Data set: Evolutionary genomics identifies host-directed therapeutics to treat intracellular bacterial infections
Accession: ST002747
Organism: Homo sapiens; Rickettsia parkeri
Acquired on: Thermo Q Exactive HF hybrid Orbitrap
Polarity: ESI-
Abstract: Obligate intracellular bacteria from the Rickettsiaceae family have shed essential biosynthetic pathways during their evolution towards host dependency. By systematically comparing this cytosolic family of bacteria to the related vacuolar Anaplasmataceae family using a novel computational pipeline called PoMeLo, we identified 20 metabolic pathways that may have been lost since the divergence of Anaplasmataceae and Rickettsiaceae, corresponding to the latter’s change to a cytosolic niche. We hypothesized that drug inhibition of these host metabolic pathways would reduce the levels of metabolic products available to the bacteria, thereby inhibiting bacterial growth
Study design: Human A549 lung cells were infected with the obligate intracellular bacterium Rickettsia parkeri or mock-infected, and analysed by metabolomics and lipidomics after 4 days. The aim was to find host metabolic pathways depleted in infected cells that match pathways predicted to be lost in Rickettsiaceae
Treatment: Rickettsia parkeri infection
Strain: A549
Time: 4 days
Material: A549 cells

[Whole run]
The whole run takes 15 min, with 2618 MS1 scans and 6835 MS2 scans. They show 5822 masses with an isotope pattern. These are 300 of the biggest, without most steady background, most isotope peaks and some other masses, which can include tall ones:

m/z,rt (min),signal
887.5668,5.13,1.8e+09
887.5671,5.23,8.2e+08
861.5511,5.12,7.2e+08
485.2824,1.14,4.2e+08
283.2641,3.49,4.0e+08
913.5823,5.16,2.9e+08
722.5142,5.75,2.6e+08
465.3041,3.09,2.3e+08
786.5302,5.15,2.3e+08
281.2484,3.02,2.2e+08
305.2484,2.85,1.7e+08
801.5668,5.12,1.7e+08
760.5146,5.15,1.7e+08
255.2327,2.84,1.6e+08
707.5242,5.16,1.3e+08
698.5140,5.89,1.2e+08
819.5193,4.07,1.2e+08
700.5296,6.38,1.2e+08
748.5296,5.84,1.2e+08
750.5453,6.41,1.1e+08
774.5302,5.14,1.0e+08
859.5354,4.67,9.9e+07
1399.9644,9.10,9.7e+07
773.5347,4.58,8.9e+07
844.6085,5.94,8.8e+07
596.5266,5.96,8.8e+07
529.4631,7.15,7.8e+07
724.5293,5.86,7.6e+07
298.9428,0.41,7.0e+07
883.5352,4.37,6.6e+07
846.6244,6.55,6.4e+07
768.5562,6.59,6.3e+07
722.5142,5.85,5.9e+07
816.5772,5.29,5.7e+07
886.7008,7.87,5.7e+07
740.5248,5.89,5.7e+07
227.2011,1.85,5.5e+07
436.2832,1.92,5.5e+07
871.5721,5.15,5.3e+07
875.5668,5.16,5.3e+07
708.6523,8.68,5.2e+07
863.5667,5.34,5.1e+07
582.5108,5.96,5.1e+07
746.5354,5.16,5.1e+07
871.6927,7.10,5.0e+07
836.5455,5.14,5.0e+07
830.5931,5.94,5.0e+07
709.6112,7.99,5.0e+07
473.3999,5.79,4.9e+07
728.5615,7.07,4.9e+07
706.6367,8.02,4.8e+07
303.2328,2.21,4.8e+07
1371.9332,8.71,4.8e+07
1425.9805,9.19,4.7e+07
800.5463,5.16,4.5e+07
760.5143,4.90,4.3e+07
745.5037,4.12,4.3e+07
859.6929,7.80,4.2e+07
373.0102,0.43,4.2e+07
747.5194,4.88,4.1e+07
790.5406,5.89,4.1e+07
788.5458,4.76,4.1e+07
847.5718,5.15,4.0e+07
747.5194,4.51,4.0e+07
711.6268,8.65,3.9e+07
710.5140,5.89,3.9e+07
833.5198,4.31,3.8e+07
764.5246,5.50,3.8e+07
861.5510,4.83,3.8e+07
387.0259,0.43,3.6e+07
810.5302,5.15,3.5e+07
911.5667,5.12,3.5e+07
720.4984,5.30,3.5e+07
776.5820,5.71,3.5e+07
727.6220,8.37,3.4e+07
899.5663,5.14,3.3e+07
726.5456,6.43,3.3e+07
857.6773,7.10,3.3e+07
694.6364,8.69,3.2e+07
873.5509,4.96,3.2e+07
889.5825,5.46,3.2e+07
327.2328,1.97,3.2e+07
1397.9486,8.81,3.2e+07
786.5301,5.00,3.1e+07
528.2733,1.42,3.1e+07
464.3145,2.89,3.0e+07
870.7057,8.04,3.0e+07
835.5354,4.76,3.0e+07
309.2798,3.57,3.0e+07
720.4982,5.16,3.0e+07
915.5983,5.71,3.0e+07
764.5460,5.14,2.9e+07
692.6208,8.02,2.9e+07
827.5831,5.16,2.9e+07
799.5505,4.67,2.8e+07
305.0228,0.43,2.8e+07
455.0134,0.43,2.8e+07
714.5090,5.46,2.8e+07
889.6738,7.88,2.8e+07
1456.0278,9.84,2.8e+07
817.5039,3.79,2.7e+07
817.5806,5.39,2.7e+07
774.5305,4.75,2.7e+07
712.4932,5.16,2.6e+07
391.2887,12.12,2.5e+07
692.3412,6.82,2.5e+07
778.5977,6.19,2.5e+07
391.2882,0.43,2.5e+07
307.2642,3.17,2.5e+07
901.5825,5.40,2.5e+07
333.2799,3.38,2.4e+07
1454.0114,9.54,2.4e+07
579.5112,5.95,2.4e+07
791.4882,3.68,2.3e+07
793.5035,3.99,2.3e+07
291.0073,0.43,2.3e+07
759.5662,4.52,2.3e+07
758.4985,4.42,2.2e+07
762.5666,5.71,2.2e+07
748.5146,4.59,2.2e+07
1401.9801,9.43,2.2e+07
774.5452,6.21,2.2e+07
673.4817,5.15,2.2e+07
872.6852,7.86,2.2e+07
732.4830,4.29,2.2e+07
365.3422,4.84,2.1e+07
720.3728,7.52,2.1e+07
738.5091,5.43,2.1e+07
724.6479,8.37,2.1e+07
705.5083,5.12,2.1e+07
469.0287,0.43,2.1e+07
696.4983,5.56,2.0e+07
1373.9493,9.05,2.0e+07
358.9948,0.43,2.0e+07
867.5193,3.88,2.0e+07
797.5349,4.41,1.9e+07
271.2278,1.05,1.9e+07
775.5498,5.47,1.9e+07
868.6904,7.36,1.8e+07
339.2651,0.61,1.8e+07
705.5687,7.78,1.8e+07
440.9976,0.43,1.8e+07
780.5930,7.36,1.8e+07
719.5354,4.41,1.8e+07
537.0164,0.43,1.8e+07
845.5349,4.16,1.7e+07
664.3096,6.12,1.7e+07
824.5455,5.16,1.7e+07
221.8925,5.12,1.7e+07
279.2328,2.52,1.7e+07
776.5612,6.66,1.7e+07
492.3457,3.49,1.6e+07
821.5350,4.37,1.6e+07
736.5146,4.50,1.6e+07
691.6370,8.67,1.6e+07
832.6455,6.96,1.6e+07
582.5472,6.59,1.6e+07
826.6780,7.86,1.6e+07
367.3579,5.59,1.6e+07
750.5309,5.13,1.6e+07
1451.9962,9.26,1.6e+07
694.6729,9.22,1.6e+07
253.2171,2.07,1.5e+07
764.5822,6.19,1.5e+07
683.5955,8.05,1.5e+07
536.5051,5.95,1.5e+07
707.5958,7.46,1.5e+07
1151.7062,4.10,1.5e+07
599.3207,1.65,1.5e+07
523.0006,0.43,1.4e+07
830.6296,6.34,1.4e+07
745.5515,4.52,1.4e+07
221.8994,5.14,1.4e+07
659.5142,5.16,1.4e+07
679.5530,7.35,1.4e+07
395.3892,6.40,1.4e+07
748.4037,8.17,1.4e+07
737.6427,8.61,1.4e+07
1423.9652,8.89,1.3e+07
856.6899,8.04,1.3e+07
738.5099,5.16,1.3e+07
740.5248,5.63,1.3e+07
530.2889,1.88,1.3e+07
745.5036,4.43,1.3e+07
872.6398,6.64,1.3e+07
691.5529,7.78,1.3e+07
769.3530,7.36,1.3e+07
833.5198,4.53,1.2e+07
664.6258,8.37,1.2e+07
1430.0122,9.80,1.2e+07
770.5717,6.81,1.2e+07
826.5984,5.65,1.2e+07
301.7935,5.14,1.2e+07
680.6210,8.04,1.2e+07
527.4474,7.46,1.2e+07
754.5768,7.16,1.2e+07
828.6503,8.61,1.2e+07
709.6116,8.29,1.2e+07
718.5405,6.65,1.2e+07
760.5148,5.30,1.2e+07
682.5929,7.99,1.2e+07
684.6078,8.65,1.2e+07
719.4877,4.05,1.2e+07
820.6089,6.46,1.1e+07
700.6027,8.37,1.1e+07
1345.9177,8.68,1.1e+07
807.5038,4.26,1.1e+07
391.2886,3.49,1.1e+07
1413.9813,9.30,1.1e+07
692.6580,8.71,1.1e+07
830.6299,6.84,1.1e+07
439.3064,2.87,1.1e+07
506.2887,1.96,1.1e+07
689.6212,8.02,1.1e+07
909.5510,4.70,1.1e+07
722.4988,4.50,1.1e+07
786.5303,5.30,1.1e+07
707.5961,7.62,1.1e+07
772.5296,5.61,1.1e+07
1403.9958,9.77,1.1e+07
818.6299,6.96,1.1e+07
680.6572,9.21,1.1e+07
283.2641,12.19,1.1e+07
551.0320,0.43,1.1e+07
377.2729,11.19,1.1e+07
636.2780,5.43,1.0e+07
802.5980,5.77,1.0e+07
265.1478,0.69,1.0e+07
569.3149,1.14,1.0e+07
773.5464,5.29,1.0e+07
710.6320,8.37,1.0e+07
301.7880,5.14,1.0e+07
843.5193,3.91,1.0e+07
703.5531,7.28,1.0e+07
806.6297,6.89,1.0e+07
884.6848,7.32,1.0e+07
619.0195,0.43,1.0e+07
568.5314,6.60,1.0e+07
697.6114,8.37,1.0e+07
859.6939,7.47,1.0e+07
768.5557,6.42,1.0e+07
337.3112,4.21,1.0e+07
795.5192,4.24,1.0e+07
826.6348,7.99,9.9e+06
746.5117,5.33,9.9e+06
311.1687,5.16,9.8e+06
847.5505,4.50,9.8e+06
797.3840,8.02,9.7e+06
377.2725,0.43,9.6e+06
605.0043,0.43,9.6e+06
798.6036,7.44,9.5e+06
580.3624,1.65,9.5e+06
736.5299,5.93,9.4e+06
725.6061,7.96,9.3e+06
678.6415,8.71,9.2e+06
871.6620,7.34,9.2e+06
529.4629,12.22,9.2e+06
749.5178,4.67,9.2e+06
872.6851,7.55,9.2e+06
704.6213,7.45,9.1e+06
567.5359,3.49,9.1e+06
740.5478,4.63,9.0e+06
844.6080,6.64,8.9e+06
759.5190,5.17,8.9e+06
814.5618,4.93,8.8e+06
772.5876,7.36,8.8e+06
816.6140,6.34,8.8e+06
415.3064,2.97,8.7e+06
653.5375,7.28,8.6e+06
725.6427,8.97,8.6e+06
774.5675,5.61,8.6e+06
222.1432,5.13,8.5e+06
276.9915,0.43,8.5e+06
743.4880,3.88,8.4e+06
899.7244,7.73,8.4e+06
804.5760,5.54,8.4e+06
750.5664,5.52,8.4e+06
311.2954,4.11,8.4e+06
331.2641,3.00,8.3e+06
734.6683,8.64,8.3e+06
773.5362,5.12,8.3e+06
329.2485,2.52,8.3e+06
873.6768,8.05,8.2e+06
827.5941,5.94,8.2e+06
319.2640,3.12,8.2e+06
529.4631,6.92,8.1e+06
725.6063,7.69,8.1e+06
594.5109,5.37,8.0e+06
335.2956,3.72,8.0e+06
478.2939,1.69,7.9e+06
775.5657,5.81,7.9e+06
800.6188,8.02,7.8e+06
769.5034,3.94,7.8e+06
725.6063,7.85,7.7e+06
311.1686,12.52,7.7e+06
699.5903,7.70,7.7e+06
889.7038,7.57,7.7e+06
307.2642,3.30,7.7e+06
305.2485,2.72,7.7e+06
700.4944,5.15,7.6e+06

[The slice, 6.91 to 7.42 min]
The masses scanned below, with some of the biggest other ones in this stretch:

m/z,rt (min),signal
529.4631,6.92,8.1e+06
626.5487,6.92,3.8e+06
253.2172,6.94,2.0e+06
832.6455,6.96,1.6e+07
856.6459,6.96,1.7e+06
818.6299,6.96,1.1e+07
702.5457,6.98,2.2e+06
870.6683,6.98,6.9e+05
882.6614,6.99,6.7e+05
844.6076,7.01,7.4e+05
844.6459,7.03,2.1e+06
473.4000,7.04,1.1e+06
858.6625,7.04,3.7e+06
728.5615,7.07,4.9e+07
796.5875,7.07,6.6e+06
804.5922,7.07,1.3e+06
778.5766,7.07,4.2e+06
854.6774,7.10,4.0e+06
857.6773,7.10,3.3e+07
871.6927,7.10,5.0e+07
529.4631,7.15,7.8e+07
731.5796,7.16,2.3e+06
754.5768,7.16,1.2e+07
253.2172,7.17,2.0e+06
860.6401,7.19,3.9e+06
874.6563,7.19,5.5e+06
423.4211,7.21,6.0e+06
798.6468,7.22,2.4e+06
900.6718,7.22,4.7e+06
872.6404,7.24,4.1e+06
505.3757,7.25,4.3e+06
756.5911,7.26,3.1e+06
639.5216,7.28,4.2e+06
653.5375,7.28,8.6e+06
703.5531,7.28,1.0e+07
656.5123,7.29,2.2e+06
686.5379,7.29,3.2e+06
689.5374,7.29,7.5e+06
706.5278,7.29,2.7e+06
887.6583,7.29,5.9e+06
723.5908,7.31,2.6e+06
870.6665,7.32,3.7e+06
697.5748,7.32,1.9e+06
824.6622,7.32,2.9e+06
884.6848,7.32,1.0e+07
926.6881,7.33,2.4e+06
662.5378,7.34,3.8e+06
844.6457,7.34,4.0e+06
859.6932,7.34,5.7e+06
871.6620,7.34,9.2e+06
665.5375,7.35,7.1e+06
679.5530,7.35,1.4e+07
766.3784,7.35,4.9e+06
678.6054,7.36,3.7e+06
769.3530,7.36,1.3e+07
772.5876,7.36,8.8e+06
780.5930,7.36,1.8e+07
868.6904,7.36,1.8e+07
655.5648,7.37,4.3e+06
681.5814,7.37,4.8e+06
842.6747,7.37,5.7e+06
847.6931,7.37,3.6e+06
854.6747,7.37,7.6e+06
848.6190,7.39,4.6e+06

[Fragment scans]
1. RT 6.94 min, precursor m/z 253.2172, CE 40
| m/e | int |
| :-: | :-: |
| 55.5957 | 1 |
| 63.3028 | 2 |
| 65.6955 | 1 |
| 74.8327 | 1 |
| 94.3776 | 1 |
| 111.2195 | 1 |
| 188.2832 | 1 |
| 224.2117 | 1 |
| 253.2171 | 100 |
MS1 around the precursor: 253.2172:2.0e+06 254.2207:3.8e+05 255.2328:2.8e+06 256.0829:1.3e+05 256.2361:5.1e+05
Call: Ion formula probably C16H29O2-. This scan alone may not settle the call.

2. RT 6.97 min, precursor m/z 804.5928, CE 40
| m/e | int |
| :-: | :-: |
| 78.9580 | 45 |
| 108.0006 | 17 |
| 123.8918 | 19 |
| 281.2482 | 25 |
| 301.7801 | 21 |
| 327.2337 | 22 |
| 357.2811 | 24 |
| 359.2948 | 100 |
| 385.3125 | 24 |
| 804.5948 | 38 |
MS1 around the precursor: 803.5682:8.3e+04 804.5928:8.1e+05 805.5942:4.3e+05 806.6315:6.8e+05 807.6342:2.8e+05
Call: Likely the lipid PE O-42:6 (C47H84NO7P, [M-H]-). Estimated probability 0.81.

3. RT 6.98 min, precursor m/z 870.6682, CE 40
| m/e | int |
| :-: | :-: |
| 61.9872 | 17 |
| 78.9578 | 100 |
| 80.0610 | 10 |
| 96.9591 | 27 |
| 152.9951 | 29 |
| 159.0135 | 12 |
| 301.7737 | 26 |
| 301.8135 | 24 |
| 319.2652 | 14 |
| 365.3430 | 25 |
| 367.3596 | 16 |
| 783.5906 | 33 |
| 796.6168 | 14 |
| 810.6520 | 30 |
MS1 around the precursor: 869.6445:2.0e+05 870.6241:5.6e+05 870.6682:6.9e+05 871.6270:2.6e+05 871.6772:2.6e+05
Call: Ion formula probably C49H92NO11-. This scan alone may not settle the call. Some main peaks are unassigned, so the spectrum may be mixed.

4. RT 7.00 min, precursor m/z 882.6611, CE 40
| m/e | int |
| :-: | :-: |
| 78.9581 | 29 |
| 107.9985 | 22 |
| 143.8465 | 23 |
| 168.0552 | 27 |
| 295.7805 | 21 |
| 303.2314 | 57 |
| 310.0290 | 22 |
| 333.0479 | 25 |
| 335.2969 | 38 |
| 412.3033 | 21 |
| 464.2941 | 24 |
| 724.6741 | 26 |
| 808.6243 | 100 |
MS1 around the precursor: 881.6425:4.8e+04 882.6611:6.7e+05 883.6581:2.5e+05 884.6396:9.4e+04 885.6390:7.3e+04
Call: Ion formula probably C50H93NO9P-. This ion alone may not settle the call.

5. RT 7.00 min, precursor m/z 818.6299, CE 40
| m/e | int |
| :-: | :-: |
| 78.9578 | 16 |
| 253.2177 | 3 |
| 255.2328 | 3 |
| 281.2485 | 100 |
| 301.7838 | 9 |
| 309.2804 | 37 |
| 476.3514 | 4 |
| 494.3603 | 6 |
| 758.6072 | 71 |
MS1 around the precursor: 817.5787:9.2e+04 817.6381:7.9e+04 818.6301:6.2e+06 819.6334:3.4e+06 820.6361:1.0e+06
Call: Neutral losses: C2H4O2 to 758.6072. Peaks explained: 758.6072 C43H85NO7P-, 281.2485 C18H33O2-. A weak lead: PC O-36:1, C44H88NO7P, [M+HCOO]-. Estimated probability 0.61.

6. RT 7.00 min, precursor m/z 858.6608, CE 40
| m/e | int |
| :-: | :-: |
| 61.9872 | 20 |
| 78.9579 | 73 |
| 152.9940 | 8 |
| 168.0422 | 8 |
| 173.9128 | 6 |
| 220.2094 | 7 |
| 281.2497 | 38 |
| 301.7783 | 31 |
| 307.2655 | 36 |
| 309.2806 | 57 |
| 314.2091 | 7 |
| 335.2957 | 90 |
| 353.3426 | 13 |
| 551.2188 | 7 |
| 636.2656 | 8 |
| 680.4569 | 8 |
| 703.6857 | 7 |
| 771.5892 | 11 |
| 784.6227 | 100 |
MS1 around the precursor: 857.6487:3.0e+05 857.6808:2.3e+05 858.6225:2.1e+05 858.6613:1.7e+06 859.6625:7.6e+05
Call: The ion is C48H93NO9P-.

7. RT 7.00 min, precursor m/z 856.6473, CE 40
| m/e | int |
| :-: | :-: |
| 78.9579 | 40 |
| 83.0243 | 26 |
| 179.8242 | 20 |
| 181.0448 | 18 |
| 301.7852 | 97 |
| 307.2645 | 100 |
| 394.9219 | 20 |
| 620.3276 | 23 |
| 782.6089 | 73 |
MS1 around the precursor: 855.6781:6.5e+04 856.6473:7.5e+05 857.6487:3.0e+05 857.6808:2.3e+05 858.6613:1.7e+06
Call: The ion is C48H91NO9P-. This scan alone may not settle the call.

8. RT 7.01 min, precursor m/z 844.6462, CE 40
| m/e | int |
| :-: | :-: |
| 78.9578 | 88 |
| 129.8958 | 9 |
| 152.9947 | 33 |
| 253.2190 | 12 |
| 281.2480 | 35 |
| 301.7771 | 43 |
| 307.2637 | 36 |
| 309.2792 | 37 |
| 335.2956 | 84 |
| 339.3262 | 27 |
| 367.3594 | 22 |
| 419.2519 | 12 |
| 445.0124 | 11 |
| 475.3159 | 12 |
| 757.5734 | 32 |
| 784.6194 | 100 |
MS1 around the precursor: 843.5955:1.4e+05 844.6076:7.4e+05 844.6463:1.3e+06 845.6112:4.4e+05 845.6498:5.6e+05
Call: Peaks explained: 784.6194 C45H87NO7P-, 335.2956 C22H39O2-, 309.2792 C20H37O2-, 307.2637 C20H35O2-, 281.2480 C18H33O2-, 152.9947 C3H6O5P-. A weak lead: PC O-38:2, C46H90NO7P, [M+HCOO]-. Estimated probability 0.63.

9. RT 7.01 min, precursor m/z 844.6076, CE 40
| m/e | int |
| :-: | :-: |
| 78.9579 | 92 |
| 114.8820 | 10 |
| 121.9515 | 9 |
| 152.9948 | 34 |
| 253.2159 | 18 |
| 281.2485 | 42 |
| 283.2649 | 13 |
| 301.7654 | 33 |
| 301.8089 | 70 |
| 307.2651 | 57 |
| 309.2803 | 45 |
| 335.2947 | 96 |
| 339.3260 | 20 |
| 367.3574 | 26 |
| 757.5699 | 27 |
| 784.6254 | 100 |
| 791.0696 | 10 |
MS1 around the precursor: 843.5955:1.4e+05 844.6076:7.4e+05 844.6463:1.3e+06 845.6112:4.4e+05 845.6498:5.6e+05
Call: Ion formula probably C46H87NO10P-. This spectrum alone may not be enough to confirm it. The spectrum may be mixed.

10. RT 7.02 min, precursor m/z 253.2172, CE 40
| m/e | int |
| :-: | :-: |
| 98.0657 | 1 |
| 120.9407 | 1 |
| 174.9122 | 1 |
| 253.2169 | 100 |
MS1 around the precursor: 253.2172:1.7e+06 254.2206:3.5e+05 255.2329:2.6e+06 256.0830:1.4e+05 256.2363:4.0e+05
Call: Ion formula probably C16H29O2-. This scan alone may not settle the call.

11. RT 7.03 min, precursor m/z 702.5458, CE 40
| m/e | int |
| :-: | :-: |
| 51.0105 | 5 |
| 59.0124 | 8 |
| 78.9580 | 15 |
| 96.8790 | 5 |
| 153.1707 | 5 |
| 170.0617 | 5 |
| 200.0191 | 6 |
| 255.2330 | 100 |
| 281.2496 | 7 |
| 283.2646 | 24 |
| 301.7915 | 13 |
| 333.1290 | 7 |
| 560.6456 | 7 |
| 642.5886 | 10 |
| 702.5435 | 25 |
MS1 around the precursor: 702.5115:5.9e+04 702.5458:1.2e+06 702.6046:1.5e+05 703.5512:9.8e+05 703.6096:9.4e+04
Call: A weak lead: PE O-34:1, C39H78NO7P, [M-H]-. Estimated probability 0.62.

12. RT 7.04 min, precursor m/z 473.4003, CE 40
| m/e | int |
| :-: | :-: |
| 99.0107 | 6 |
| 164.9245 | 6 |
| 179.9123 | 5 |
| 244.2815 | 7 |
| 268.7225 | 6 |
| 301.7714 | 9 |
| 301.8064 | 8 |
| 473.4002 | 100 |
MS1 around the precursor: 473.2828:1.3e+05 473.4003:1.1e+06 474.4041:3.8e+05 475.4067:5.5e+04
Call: Ion formula probably C31H53O3-. This scan alone may not settle the call.

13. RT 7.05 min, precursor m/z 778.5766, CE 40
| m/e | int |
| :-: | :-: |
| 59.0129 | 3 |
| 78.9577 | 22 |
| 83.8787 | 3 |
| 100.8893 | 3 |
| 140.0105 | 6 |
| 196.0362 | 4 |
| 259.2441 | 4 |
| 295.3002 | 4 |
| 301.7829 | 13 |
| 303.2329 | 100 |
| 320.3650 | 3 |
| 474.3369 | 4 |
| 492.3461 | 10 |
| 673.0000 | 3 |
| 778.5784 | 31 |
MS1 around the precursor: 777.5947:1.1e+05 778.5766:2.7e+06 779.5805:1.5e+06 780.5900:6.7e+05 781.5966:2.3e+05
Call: Likely the lipid PE 40:3 (C45H84NO8P, [M-H-H2O]-). This ion alone may not settle the call. Estimated probability 0.81.

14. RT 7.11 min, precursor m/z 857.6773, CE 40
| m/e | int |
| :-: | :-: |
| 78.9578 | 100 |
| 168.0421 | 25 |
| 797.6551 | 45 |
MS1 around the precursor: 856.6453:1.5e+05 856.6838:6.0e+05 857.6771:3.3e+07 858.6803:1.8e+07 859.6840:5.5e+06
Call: Fragments are those of a sphingomyelin. Mass fits SM 42:2;O2, C47H93N2O6P, as [M+HCOO]-.

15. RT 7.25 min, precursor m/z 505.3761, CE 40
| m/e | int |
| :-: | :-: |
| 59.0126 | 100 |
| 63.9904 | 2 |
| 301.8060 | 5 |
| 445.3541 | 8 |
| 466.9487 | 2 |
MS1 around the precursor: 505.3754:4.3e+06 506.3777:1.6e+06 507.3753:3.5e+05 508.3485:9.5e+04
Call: Candidate ion formulas, none certain: C28H49N4O4- 0.19. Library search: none.

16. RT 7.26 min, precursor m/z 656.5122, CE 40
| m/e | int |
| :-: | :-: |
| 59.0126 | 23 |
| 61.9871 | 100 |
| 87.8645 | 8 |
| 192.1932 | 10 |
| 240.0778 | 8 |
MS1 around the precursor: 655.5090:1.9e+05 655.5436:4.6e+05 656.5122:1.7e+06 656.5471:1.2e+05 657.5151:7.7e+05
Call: Reads as inorganic or metal-containing ion. This scan alone may not settle the call. Estimated probability 0.78.

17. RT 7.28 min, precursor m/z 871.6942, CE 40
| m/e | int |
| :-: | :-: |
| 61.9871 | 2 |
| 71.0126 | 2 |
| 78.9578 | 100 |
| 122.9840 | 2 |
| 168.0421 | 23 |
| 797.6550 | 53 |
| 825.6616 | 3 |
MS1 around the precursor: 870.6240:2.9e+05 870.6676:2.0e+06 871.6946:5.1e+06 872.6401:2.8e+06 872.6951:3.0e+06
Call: Appears at about the same time as scan 14, and together they fit one molecule, C47H93N2O6P, as [M+HCOO]- there and [M+CH3COO]- here. That would make the ion C49H96N2O8P-.

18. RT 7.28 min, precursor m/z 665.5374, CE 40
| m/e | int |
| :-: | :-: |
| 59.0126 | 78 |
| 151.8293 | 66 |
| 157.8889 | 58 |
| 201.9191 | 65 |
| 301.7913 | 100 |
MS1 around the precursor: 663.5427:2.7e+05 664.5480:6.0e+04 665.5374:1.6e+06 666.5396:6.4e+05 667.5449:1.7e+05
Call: Ion formula probably C40H73O7-. Some main peaks are unassigned, so the spectrum may be mixed.

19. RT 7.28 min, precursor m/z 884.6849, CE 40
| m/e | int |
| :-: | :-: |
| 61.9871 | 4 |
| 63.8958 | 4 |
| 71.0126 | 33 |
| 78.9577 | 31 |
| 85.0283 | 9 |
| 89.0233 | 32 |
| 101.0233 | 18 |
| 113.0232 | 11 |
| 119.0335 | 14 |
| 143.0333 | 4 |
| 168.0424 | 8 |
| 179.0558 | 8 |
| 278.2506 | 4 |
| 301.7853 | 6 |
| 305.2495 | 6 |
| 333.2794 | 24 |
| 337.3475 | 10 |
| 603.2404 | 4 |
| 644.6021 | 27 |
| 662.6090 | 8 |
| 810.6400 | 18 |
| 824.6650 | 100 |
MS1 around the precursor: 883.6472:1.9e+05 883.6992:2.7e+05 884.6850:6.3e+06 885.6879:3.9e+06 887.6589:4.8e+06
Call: The ion is C50H94NO11-.

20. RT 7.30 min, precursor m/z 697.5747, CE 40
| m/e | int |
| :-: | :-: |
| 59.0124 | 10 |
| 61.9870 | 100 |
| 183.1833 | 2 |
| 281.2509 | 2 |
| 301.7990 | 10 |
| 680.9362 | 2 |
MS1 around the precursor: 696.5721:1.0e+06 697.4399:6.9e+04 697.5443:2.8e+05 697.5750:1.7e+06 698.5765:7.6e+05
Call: Reads as inorganic or metal-containing ion. Estimated probability 0.80.

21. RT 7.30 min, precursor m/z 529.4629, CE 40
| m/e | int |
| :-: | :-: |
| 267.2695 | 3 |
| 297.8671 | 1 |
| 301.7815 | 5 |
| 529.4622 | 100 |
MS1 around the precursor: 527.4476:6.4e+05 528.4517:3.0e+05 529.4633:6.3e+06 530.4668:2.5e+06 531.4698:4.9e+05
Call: Ion formula probably C35H61O3-. This scan alone may not settle the call.

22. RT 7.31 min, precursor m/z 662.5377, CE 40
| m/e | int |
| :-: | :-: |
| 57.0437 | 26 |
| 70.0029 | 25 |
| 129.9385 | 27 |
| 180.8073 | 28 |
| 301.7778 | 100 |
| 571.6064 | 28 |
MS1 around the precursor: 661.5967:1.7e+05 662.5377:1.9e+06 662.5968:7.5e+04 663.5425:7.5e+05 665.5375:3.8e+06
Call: Reads as inorganic or metal-containing ion. Estimated probability 0.65.

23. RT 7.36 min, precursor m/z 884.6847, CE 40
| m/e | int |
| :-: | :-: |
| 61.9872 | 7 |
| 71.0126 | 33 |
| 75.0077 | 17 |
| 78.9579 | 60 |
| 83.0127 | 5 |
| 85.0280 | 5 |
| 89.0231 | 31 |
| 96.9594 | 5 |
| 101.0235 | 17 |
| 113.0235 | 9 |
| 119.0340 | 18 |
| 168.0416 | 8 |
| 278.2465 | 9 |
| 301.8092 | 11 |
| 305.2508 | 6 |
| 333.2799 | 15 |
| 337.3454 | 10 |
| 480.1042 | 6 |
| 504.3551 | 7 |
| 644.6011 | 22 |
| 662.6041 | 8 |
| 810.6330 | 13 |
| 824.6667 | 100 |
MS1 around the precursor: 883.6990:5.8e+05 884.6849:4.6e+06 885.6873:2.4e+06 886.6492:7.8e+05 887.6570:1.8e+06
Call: Ion formula probably C50H94NO11-. This scan alone may not settle the call.

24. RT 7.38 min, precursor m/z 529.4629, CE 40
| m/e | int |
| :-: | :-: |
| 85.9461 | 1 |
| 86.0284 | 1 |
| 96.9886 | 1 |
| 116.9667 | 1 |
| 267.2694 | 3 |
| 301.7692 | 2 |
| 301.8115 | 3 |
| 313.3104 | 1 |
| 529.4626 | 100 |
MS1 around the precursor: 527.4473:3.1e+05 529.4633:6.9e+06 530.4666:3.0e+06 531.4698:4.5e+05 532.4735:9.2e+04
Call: Ion formula probably C35H61O3-. This scan alone may not settle the call.

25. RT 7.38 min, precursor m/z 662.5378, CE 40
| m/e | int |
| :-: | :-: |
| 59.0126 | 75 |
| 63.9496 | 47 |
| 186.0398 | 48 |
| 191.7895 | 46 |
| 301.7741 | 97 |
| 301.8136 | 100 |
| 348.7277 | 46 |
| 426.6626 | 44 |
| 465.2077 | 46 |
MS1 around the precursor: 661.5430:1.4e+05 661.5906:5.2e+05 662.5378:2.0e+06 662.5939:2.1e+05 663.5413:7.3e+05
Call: Reads as inorganic or metal-containing ion. Estimated probability 0.65.

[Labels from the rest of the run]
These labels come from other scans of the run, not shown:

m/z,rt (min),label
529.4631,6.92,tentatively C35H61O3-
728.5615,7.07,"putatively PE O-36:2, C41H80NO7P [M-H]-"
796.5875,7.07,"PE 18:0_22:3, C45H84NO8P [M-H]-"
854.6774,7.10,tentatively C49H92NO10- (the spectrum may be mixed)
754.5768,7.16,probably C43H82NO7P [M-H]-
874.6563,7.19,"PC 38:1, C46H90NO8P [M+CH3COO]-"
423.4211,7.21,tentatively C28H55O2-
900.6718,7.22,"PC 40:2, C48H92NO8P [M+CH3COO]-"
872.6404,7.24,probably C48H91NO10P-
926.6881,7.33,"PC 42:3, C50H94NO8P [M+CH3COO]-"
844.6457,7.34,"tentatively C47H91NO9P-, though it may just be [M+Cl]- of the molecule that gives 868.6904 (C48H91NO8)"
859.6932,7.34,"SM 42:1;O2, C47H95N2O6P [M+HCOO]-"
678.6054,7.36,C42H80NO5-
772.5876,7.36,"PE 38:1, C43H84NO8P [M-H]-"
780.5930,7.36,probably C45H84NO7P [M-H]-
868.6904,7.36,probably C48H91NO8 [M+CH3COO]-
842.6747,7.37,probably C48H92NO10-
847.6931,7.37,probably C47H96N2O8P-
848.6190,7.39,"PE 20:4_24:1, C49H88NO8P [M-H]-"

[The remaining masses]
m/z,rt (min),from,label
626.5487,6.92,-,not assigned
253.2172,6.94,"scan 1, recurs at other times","tentatively C16H29O2- (perhaps background, or a peak's tail)"
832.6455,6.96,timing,probably [M+CH3COO]- of the molecule that gives 818.6299 (tentatively PC O-36:1)
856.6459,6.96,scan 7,probably C48H91NO9P-
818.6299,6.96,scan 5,"tentatively PC O-36:1, C44H88NO7P [M+HCOO]-"
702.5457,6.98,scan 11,"tentatively PE O-34:1, C39H78NO7P [M-H]-"
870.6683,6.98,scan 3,tentatively C49H92NO11- (the spectrum may be mixed)
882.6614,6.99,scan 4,tentatively C50H93NO9P-
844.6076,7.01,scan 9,tentatively C46H87NO10P- (the spectrum may be mixed)
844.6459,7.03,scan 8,"tentatively PC O-38:2, C46H90NO7P [M+HCOO]-"
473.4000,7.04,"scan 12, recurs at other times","tentatively C31H53O3- (perhaps background, or a peak's tail)"
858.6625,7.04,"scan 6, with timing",probably [M+CH3COO]- of the molecule that gives 844.6459 (tentatively PC O-38:2)
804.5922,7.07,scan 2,"likely PE O-42:6, C47H84NO7P [M-H]-"
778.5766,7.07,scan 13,"likely PE 40:3, C45H84NO8P [M-H-H2O]-"
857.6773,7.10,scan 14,"SM 42:2;O2, C47H93N2O6P [M+HCOO]-"
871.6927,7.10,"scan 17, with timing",probably [M+CH3COO]- of the molecule that gives 857.6773 (SM 42:2;O2)
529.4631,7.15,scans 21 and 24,tentatively C35H61O3-
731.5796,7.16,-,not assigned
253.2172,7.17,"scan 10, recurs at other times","tentatively C16H29O2- (perhaps background, or a peak's tail)"
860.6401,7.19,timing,probably [M+HCOO]- of the molecule that gives 874.6563 (PC 38:1)
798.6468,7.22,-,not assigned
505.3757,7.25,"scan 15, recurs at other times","not assigned (perhaps background, or a peak's tail)"
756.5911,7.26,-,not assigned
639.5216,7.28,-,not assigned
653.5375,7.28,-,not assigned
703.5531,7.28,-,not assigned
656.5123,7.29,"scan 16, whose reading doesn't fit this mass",not assigned
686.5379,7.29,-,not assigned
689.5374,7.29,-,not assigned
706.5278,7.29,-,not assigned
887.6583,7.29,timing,probably [M+NO3]- of the molecule that gives 884.6848 (C48H91NO9)
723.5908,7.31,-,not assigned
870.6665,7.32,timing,probably [M+HCOO]- of the molecule that gives 884.6848 (C48H91NO9)
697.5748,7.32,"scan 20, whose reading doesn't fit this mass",not assigned
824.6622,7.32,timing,probably [M-H]- of the molecule that gives 884.6848 (C48H91NO9)
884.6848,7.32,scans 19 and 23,"probably C50H94NO11-, which with 824.6622, 870.6665 and 887.6583 fits [M+CH3COO]- of C48H91NO9"
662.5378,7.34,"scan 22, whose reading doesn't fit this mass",not assigned
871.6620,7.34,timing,probably [M+NO3]- of the molecule that gives 868.6904 (C48H91NO8)
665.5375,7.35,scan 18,tentatively C40H73O7- (the spectrum may be mixed)
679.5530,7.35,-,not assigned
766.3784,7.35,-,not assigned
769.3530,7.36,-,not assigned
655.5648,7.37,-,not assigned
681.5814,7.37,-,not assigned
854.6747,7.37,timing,probably [M+HCOO]- of the molecule that gives 868.6904 (C48H91NO8)

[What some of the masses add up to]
- At 6.96 min, 2 masses probably come from one molecule, tentatively PC O-36:1 (C44H88NO7P): 818.6299 [M+HCOO]- and 832.6455 [M+CH3COO]-.
- At 7.03 min, 2 masses probably come from one molecule, tentatively PC O-38:2 (C46H90NO7P): 844.6459 [M+HCOO]- and 858.6625 [M+CH3COO]-.
- At 7.10 min, 2 masses probably come from one molecule, SM 42:2;O2 (C47H93N2O6P): 857.6773 [M+HCOO]- and 871.6927 [M+CH3COO]-.
- At 7.19 min, 2 masses probably come from one molecule, PC 38:1 (C46H90NO8P): 874.6563 [M+CH3COO]- and 860.6401 [M+HCOO]-.
- At 7.32 min, 4 masses probably come from one molecule, C48H91NO9: 884.6848 [M+CH3COO]-, 824.6622 [M-H]-, 870.6665 [M+HCOO]- and 887.6583 [M+NO3]-.
- At 7.36 min, 3 masses probably come from one molecule, C48H91NO8: 868.6904 [M+CH3COO]-, 854.6747 [M+HCOO]- and 871.6620 [M+NO3]-.